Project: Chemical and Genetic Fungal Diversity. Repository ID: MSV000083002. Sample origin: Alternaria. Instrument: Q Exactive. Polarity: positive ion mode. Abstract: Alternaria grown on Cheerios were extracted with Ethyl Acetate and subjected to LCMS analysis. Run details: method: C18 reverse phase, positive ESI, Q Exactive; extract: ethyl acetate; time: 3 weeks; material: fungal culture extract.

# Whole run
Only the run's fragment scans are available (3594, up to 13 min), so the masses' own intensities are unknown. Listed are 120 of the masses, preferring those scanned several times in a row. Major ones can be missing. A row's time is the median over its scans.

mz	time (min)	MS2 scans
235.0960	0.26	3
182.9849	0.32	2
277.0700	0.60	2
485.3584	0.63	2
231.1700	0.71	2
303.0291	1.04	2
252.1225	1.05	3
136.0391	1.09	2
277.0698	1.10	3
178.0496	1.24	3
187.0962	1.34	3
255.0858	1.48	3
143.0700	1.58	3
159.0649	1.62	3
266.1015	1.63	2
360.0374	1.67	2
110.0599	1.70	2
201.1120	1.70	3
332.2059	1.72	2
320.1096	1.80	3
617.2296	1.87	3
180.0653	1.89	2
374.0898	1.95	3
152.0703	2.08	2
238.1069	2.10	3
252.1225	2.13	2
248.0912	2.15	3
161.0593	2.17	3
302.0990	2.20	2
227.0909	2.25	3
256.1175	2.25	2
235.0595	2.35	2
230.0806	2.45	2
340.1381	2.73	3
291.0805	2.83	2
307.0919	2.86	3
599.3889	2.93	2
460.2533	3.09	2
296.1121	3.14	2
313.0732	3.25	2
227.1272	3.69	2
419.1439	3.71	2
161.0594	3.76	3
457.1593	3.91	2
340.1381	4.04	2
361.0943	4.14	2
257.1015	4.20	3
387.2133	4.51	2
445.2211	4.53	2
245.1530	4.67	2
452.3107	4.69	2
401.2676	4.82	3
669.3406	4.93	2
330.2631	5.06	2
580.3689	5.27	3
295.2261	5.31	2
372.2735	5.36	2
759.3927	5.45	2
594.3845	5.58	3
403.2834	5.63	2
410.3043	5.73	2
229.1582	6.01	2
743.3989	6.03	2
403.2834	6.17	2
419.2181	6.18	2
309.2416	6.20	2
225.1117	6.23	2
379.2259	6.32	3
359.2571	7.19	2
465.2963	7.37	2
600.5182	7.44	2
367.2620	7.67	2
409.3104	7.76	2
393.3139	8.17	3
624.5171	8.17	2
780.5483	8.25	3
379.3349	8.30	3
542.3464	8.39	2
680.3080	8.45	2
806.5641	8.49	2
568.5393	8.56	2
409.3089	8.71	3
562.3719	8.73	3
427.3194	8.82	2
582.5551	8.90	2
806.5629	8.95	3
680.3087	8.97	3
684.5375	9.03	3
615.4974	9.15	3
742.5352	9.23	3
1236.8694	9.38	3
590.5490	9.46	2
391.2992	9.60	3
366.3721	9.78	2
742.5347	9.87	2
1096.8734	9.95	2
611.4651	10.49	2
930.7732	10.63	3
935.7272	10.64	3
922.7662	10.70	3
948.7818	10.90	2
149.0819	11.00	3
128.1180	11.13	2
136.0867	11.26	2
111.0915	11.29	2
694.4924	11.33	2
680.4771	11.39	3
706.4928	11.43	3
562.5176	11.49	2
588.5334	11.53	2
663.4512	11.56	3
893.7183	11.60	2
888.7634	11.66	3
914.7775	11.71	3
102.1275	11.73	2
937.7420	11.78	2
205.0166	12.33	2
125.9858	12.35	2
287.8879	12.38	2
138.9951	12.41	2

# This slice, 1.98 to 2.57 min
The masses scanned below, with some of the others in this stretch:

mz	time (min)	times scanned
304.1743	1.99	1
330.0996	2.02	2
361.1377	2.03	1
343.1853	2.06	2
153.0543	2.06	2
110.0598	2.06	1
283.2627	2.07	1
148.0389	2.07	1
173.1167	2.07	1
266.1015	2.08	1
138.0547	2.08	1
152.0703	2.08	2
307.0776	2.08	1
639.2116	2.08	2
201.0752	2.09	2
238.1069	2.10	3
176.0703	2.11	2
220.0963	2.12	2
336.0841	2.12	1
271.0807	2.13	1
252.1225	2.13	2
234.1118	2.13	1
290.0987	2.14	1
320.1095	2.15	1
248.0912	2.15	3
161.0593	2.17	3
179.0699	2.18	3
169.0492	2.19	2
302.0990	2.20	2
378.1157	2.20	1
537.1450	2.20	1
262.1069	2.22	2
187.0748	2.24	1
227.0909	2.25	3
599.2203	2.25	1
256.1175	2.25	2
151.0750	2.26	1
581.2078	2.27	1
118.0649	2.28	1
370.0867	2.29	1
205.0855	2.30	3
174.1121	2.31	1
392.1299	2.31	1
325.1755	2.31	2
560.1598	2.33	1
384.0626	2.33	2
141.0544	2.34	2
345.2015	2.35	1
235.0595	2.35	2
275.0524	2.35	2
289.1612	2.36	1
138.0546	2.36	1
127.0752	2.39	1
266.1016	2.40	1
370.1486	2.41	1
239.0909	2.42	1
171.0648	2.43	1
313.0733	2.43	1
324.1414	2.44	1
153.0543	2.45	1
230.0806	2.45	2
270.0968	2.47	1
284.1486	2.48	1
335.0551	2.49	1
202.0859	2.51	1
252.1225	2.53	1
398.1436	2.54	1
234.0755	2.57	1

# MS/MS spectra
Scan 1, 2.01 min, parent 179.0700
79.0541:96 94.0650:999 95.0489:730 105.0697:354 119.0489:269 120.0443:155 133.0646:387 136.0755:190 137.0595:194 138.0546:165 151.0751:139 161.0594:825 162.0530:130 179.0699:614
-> C10H11O3+; most likely C10H10O3 as [M+H]+. No structure assigned. Confidence 0.81.
Peaks:
  179.0699 = C10H11O3+ (precursor)
  161.0594 = C10H9O2+ loss of H2O
  151.0751 = C9H11O2+ loss of CO
  137.0595 = C8H9O2+ loss of C2H2O
  133.0646 = C9H9O+ loss of CH2O2
  119.0489 = C8H7O+ loss of C2H4O2
  105.0697 = C8H9+ loss of C2H2O3
  95.0489 = C6H7O+ loss of C4H4O2
  79.0541 = C6H7+

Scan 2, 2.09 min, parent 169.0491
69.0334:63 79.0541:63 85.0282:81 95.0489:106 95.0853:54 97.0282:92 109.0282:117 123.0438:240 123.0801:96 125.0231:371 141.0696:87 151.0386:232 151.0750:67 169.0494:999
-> Composition C8H9O4+; not identified further. Confidence 1.00.
Peaks:
  169.0494 = C8H9O4+ (precursor)
  151.0386 = C8H7O3+ loss of H2O
  125.0231 = C6H5O3+ loss of C2H4O
  123.0438 = C7H7O2+ loss of CH2O2
  109.0282 = C6H5O2+ loss of C2H4O2
  97.0282 = C5H5O2+ loss of C3H4O2
  95.0489 = C6H7O+ loss of C2H2O3
  85.0282 = C4H5O2+ loss of C4H4O2
  79.0541 = C6H7+ loss of C2H2O4
  69.0334 = C4H5O+

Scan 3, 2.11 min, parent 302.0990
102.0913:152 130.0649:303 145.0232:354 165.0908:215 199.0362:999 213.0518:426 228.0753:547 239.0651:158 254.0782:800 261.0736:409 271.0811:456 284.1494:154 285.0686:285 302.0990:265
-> C14H17NNaO5+; most likely C14H17NO5 as [M+Na]+. No structure assigned. Confidence 0.95.
Possible structures for C14H17NO5 [M+Na]+ (probability):
  C=C1C(O)C2(C(=O)N1OC)C(=CCC)C=CC(=O)C2O 24%
  CCC=C1C=CC(=O)C(O)C12C(=O)N(OC)C1(C)OC21 8%
  C=C1C2OC3(O)CC4OC3C2(C(=O)N1OC)C4C=CC 3%
  something else 65%
Peaks:
  302.0990 = C14H17NNaO5+ (precursor)
  271.0811 = C13H14NNaO4+•
  261.0736 = C12H14NaO5+ loss of C2H3N
  254.0782 = C13H13NNaO3+ loss of CH4O2
  228.0753 = C12H13NaO3+•
  213.0518 = C11H10NaO3+ loss of C3H7NO2
  199.0362 = C10H8NaO3+
  165.0908 = C10H13O2+
  130.0649 = C9H8N+
  102.0913 = C5H12NO+

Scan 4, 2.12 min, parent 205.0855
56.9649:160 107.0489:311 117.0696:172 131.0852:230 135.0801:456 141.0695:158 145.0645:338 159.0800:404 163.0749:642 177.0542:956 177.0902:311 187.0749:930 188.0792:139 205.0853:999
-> Composition C12H13O3+; not identified further. Confidence 1.00.
Peaks:
  205.0853 = C12H13O3+ (precursor)
  187.0749 = C12H11O2+ loss of H2O
  177.0902 = C11H13O2+ loss of CO
  177.0542 = C10H9O3+ loss of C2H4
  163.0749 = C10H11O2+ loss of C2H2O
  159.0800 = C11H11O+ loss of CH2O2
  145.0645 = C10H9O+ loss of C2H4O2
  141.0695 = C11H9+ loss of CH2O2 + H2O
  135.0801 = C9H11O+ loss of C3H2O2
  131.0852 = C10H11+ loss of C2H2O3
  117.0696 = C9H9+ loss of C3H4O3
  107.0489 = C7H7O+ loss of C5H6O2

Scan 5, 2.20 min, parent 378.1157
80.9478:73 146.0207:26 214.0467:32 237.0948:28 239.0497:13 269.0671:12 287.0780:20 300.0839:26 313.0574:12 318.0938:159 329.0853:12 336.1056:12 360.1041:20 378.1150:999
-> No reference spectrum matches. No formula scored well. Neutral losses: H2O to 360.1041, C2H4O2 to 318.0938.

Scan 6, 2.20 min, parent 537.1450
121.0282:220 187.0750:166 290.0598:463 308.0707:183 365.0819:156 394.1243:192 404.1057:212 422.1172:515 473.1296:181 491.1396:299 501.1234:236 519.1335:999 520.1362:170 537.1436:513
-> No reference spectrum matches. Formula candidates: C22H25N4O12+, score 0.22. Neutral losses: H2O to 519.1335, 2 H2O to 501.1234, CH2O2 to 491.1396, CH2O2 + H2O to 473.1296.

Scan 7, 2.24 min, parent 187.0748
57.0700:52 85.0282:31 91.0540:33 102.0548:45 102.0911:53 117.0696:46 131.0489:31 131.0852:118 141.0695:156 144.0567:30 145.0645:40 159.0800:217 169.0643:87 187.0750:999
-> Composition C12H11O2+; not identified further. Confidence 1.00.
Peaks:
  187.0750 = C12H11O2+ (precursor)
  169.0643 = C12H9O+ loss of H2O
  159.0800 = C11H11O+ loss of CO
  145.0645 = C10H9O+ loss of C2H2O
  144.0567 = C10H8O+•
  141.0695 = C11H9+ loss of CH2O2
  131.0852 = C10H11+ loss of C2O2
  131.0489 = C9H7O+ loss of C3H4O
  117.0696 = C9H9+ loss of C3H2O2
  91.0540 = C7H7+ loss of C5H4O2
  85.0282 = C4H5O2+

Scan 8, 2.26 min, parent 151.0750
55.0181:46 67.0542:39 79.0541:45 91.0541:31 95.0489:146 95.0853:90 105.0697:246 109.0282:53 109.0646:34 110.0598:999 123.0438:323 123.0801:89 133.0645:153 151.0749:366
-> Composition C9H11O2+; not identified further.

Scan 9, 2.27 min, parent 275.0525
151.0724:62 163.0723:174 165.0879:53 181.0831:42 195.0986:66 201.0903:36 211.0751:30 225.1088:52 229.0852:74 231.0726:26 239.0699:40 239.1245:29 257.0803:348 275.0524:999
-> Best ion formula, uncertain: C12H12NaO6+. This ion alone may not settle the call.

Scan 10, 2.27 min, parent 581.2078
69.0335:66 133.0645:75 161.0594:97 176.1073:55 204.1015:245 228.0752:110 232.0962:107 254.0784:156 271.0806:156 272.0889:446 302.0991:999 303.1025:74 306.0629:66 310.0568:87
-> Comes out with scan 3, and the two masses fit one molecule, C14H17NO5, as [M+Na]+ there and [2M+Na]+ here. That would make the ion C28H34N2NaO10+.
Peaks:
  302.0991 = C14H17NNaO5+
  272.0889 = C13H15NNaO4+
  271.0806 = C12H15O7+
  254.0784 = C13H13NNaO3+
  232.0962 = C13H14NO3+
  228.0752 = C12H13NaO3+•
  204.1015 = C12H14NO2+
  176.1073 = C11H14NO+
  161.0594 = C10H9O2+
  133.0645 = C9H9O+
  69.0335 = C4H5O+

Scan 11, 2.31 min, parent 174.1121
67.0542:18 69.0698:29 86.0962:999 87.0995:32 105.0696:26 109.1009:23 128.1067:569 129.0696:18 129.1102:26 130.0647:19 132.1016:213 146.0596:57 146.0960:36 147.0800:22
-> [M+H]+ of C8H15NO3; a weak lead is N-acetyl-l-leucine, CC(=O)NC(CC(C)C)C(=O)O or something close to it. Confidence 0.63. Class: Carboxylic acids and derivatives.
Peaks:
  132.1016 = C6H14NO2+ loss of C2H2O
  128.1067 = C7H14NO+ loss of CH2O2
  86.0962 = C5H12N+ loss of C3H4O3

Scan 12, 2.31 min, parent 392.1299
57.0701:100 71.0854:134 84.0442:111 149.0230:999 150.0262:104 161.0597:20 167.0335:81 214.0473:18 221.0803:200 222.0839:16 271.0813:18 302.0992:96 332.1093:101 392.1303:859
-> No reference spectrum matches. Formula candidates: C15H26N3O5S2+, score 0.35; C17H23NNaO8+, score 0.11. Neutral losses: C2H4O2 to 332.1093. By mass alone: 84.0442 C4H6NO+, 71.0854 C5H11+, 57.0701 C4H9+.

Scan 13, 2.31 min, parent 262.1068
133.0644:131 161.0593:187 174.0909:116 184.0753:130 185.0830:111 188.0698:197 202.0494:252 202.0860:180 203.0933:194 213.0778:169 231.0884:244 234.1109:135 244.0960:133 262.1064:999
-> Precursor ion composition C14H16NO4+; no structure assigned.
Peaks:
  262.1064 = C14H16NO4+ (precursor)
  244.0960 = C14H14NO3+ loss of H2O
  231.0884 = C13H13NO3+•
  213.0778 = C13H11NO2+•
  203.0933 = C12H13NO2+•
  202.0860 = C12H12NO2+ loss of C2H4O2
  202.0494 = C11H8NO3+ loss of C3H8O
  188.0698 = C11H10NO2+ loss of C3H6O2
  185.0830 = C12H11NO+•
  184.0753 = C12H10NO+ loss of C2H6O3
  174.0909 = C11H12NO+ loss of C3H4O3
  161.0593 = C10H9O2+
  133.0644 = C9H9O+

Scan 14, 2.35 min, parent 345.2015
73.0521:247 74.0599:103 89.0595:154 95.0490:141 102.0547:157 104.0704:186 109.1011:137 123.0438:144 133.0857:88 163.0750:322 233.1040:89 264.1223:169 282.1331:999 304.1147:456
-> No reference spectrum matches. No formula scored well. By mass alone: 133.0857 C6H13O3+, 123.0438 C7H7O2+, 109.1011 C8H13+, 104.0704 C4H10NO2+, 102.0547 C4H8NO2+, 95.0490 C6H7O+, 89.0595 C4H9O2+, 74.0599 C3H8NO+. Often a marker: 89.0595 (polyethylene glycol unit); isomers are possible.

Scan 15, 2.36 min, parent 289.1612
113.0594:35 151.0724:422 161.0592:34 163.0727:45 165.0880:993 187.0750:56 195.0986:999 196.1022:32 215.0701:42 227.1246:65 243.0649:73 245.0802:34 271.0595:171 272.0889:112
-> Tentatively COCN(CO)c1nc(N)nc(N(COC)COC)n1 (C10H20N6O4, [M+H]+). This scan alone may not settle the call. Confidence 0.65.
Possible structures for C10H20N6O4 [M+H]+ (probability):
  COCN(CO)c1nc(N)nc(N(COC)COC)n1 65%
  something else 35%
Peaks:
  227.1246 = C8H15N6O2+ loss of C2H6O2
  195.0986 = C7H11N6O+

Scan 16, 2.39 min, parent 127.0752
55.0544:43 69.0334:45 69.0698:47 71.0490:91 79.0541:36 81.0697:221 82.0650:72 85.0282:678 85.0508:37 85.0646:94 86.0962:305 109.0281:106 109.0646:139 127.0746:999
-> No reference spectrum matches. No formula scored well. Neutral losses: H2O to 109.0646, C2H2O to 85.0646, C3H6 to 85.0282, CH2O2 to 81.0697. By mass alone: 109.0646 C7H9O+, 85.0646 C5H9O+, 85.0282 C4H5O2+, 82.0650 C5H8N+, 81.0697 C6H9+, 79.0541 C6H7+, 71.0490 C4H7O+, 69.0698 C5H9+, 69.0334 C4H5O+, 55.0544 C4H7+.

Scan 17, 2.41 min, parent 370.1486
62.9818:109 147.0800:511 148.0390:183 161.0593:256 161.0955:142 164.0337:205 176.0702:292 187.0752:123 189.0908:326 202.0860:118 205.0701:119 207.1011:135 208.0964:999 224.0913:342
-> Best ion formula, uncertain: C17H24NO8+. Confidence 0.78.
Peaks:
  224.0913 = C11H14NO4+
  208.0964 = C11H14NO3+
  207.1011 = C12H15O3+
  205.0701 = C8H13O6+
  202.0860 = C12H12NO2+
  189.0908 = C12H13O2+
  187.0752 = C12H11O2+
  176.0702 = C10H10NO2+
  164.0337 = C8H6NO3+
  161.0955 = C11H13O+
  161.0593 = C10H9O2+
  148.0390 = C8H6NO2+
  147.0800 = C10H11O+

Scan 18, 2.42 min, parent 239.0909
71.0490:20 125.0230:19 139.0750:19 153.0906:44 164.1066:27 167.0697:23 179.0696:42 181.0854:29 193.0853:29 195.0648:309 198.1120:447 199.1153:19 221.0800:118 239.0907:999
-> C12H15O5+; most likely C12H14O5 as [M+H]+. No structure assigned.

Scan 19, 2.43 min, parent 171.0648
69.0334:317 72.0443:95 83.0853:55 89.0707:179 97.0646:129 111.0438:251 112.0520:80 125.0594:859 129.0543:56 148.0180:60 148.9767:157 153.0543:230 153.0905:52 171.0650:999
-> C8H11O4+; most likely C8H10O4 as [M+H]+. No structure assigned. Confidence 0.98.
Possible structures for C8H10O4 [M+H]+ (probability):
  Penicillic acid, C=C(C)C(=O)C(=CC(=O)O)OC 15%
  5-hydroxy-4-methoxy-5-prop-1-en-2-ylfuran-2-one, C=C(C)C1(O)OC(=O)C=C1OC 6%
  something else 79%
Peaks:
  171.0650 = C8H11O4+ (precursor)
  153.0543 = C8H9O3+ loss of H2O
  129.0543 = C6H9O3+ loss of C2H2O
  125.0594 = C7H9O2+ loss of CH2O2
  111.0438 = C6H7O2+ loss of C2H4O2
  97.0646 = C6H9O+ loss of C2H2O3
  83.0853 = C6H11+ loss of C2O4
  69.0334 = C4H5O+

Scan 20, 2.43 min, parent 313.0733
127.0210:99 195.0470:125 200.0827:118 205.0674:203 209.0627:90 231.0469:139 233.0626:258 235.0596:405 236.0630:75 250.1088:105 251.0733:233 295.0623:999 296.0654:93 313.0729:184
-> C14H17O6S+; most likely C14H16O6S as [M+H]+. No structure assigned. Confidence 0.97.
Peaks:
  313.0729 = C14H17O6S+ (precursor)
  295.0623 = C14H15O5S+ loss of H2O
  251.0733 = C13H15O3S+ loss of CH2O3
  235.0596 = C12H11O5+ loss of C2H6OS
  233.0626 = C13H13O2S+ loss of CH4O4
  231.0469 = C13H11O2S+
  209.0627 = C11H13O2S+
  205.0674 = C12H13OS+
  200.0827 = C13H12O2+•
  195.0470 = C10H11O2S+
  127.0210 = C6H7OS+

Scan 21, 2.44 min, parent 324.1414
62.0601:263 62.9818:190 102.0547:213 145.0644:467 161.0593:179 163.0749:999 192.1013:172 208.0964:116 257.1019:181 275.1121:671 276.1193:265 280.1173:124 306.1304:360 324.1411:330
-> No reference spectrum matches. Formula candidates: C14H23NNaO6+, score 0.36. Neutral losses: H2O to 306.1304. By mass alone: 102.0547 C4H8NO2+, 62.0601 C2H8NO+.

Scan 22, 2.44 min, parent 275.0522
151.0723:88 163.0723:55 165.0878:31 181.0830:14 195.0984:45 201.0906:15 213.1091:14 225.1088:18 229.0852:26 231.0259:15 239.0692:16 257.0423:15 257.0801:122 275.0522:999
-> Best ion formula, uncertain: C12H12NaO6+. This ion alone may not settle the call.

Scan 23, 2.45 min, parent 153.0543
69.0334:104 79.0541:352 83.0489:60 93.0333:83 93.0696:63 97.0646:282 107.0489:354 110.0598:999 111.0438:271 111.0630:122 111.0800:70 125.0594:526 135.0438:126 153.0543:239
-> Appears at about the same time as scan 19, and the two masses fit one molecule, C8H10O4, as [M+H]+ there and [M+H-H2O]+ here. So this ion is probably C8H9O3+.
Peaks:
  153.0543 = C8H9O3+ (precursor)
  135.0438 = C8H7O2+ loss of H2O
  125.0594 = C7H9O2+ loss of CO
  111.0438 = C6H7O2+ loss of C2H2O
  107.0489 = C7H7O+ loss of CH2O2
  97.0646 = C6H9O+ loss of C2O2
  93.0333 = C6H5O+ loss of C2H4O2
  83.0489 = C5H7O+ loss of C3H2O2
  79.0541 = C6H7+ loss of C2H2O3
  69.0334 = C4H5O+ loss of C4H4O2

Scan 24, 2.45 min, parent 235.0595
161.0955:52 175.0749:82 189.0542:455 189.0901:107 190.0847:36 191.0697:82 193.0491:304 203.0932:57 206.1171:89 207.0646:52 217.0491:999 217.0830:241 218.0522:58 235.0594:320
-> Composition C12H11O5+; not identified further. Confidence 1.00.
Peaks:
  235.0594 = C12H11O5+ (precursor)
  217.0491 = C12H9O4+ loss of H2O
  207.0646 = C11H11O4+ loss of CO
  193.0491 = C10H9O4+ loss of C2H2O
  191.0697 = C11H11O3+ loss of CO2
  189.0542 = C11H9O3+ loss of CH2O2

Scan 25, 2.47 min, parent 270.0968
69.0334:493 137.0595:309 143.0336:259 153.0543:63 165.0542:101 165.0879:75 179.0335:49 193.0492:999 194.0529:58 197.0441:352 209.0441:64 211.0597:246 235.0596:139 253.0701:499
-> Composition C12H16NO6+; not identified further. Confidence 0.99.
Peaks:
  253.0701 = C12H13O6+ loss of NH3
  235.0596 = C12H11O5+ loss of H2O + NH3
  211.0597 = C10H11O5+ loss of C2H5NO
  209.0441 = C10H9O5+ loss of C2H7NO
  197.0441 = C9H9O5+ loss of C3H7NO
  193.0492 = C10H9O4+ loss of C2H7NO2
  179.0335 = C9H7O4+ loss of C3H9NO2
  165.0542 = C9H9O3+
  153.0543 = C8H9O3+
  143.0336 = C6H7O4+
  137.0595 = C8H9O2+
  69.0334 = C4H5O+

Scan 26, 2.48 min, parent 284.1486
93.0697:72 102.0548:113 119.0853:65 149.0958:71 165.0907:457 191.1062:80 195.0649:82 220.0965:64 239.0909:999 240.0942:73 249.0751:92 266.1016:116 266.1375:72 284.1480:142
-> Composition C14H22NO5+; not identified further. Confidence 0.96.
Peaks:
  284.1480 = C14H22NO5+ (precursor)
  266.1375 = C14H20NO4+ loss of H2O
  239.0909 = C12H15O5+ loss of C2H7N
  220.0965 = C12H14NO3+
  195.0649 = C10H11O4+ loss of C4H11NO
  191.1062 = C12H15O2+ loss of C2H7NO3
  165.0907 = C10H13O2+
  149.0958 = C10H13O+
  119.0853 = C9H11+
  102.0548 = C4H8NO2+
  93.0697 = C7H9+

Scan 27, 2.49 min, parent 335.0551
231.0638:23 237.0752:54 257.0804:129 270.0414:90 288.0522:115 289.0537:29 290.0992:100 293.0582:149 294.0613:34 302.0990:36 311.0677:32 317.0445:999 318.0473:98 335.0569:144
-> Comes out with scan 20, and the two masses fit one molecule, C14H16O6S, as [M+H]+ there and [M+Na]+ here. That would make the ion C14H16NaO6S+.
Peaks:
  335.0569 = C14H16NaO6S+ (precursor)
  317.0445 = C14H14NaO5S+ loss of H2O
  237.0752 = C12H13O5+ loss of C2H3NaOS

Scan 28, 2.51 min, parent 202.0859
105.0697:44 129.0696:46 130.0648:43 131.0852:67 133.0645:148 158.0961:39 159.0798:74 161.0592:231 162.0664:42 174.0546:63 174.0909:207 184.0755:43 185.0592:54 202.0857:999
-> Composition C12H12NO2+; not identified further. Confidence 0.97.
Peaks:
  202.0857 = C12H12NO2+ (precursor)
  185.0592 = C12H9O2+ loss of NH3
  184.0755 = C12H10NO+ loss of H2O
  174.0909 = C11H12NO+ loss of CO
  174.0546 = C10H8NO2+ loss of C2H4
  162.0664 = C10H10O2+•
  161.0592 = C10H9O2+ loss of C2H3N
  159.0798 = C11H11O+ loss of HNCO
  158.0961 = C11H12N+ loss of CO2
  133.0645 = C9H9O+ loss of C3H3NO
  131.0852 = C10H11+ loss of C2HNO2
  130.0648 = C9H8N+ loss of C3H4O2
  129.0696 = C10H9+ loss of C2H3NO2
  105.0697 = C8H9+ loss of C4H3NO2

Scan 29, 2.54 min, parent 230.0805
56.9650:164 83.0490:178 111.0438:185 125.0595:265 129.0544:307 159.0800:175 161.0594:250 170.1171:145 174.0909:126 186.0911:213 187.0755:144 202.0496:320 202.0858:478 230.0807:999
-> C13H12NO3+; most likely C13H11NO3 as [M+H]+. No structure assigned. Confidence 0.93.
Peaks:
  230.0807 = C13H12NO3+ (precursor)
  202.0858 = C12H12NO2+ loss of CO
  202.0496 = C11H8NO3+ loss of C2H4
  187.0755 = C12H11O2+ loss of HNCO
  186.0911 = C12H12NO+ loss of CO2
  174.0909 = C11H12NO+ loss of C2O2
  161.0594 = C10H9O2+ loss of C3H3NO
  159.0800 = C11H11O+ loss of C2HNO2
  125.0595 = C7H9O2+
  111.0438 = C6H7O2+
  83.0490 = C5H7O+

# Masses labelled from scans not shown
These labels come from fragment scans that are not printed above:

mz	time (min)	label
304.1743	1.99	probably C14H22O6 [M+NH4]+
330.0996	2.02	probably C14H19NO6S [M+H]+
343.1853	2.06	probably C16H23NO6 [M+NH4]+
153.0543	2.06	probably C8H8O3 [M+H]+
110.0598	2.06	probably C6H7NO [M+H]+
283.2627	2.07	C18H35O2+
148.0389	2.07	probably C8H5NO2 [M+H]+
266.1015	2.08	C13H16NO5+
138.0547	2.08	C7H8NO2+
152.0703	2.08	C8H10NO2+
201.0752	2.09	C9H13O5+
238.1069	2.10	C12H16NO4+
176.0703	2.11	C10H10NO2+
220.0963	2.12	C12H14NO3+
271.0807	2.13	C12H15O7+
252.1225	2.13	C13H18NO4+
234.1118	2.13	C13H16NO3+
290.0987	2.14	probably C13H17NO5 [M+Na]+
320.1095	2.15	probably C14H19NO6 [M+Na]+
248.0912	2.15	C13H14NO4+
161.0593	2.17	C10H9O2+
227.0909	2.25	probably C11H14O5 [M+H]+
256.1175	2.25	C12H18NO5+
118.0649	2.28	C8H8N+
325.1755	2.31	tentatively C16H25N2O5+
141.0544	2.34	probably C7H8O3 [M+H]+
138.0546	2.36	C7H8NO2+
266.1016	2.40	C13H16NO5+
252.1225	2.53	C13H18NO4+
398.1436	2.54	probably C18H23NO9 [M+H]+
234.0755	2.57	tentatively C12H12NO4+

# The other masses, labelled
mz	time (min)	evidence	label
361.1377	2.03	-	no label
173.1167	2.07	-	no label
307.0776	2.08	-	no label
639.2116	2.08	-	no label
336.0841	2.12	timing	probably [M+K]+ of the molecule that gives 320.1095 (C14H19NO6)
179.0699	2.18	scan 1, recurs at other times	probably C10H10O3 [M+H]+ (perhaps background, or a peak's tail)
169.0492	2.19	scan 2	C8H9O4+
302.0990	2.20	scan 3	probably C14H17NO5 [M+Na]+
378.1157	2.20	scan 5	no label
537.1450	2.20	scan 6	no label
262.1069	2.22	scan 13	C14H16NO4+
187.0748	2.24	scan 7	C12H11O2+
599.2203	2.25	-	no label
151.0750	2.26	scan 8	probably C9H11O2+
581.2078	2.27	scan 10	probably C28H34N2NaO10+
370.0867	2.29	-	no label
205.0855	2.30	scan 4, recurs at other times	C12H13O3+ (perhaps background, or a peak's tail)
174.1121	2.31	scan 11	tentatively N-acetyl-l-leucine or an isomer, C8H15NO3 [M+H]+
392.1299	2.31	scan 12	no label
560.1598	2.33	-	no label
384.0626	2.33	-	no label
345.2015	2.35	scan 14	no label
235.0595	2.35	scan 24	C12H11O5+
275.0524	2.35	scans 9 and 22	tentatively C12H12NaO6+
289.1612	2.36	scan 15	tentatively COCN(CO)c1nc(N)nc(N(COC)COC)n1, C10H20N6O4 [M+H]+, usually a lab contaminant
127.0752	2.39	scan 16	no label
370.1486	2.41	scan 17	tentatively C17H24NO8+
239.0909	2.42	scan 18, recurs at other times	probably C12H14O5 [M+H]+ (perhaps background, or a peak's tail)
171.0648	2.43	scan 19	probably C8H10O4 [M+H]+
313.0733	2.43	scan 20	probably C14H16O6S [M+H]+
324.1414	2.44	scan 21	no label
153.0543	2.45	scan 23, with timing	probably [M+H-H2O]+ of the molecule that gives 171.0648 (C8H10O4)
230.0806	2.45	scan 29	probably C13H11NO3 [M+H]+
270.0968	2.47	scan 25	C12H16NO6+
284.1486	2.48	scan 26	C14H22NO5+
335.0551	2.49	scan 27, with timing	probably [M+Na]+ of the molecule that gives 313.0733 (C14H16O6S)
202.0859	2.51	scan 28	C12H12NO2+

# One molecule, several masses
- At 2.15 min, 2 masses probably come from one molecule, C14H19NO6: 320.1095 [M+Na]+ and 336.0841 [M+K]+.
- At 2.43 min, 2 masses probably come from one molecule, C8H10O4: 171.0648 [M+H]+ and 153.0543 [M+H-H2O]+.
- At 2.43 min, 2 masses probably come from one molecule, C14H16O6S: 313.0733 [M+H]+ and 335.0551 [M+Na]+.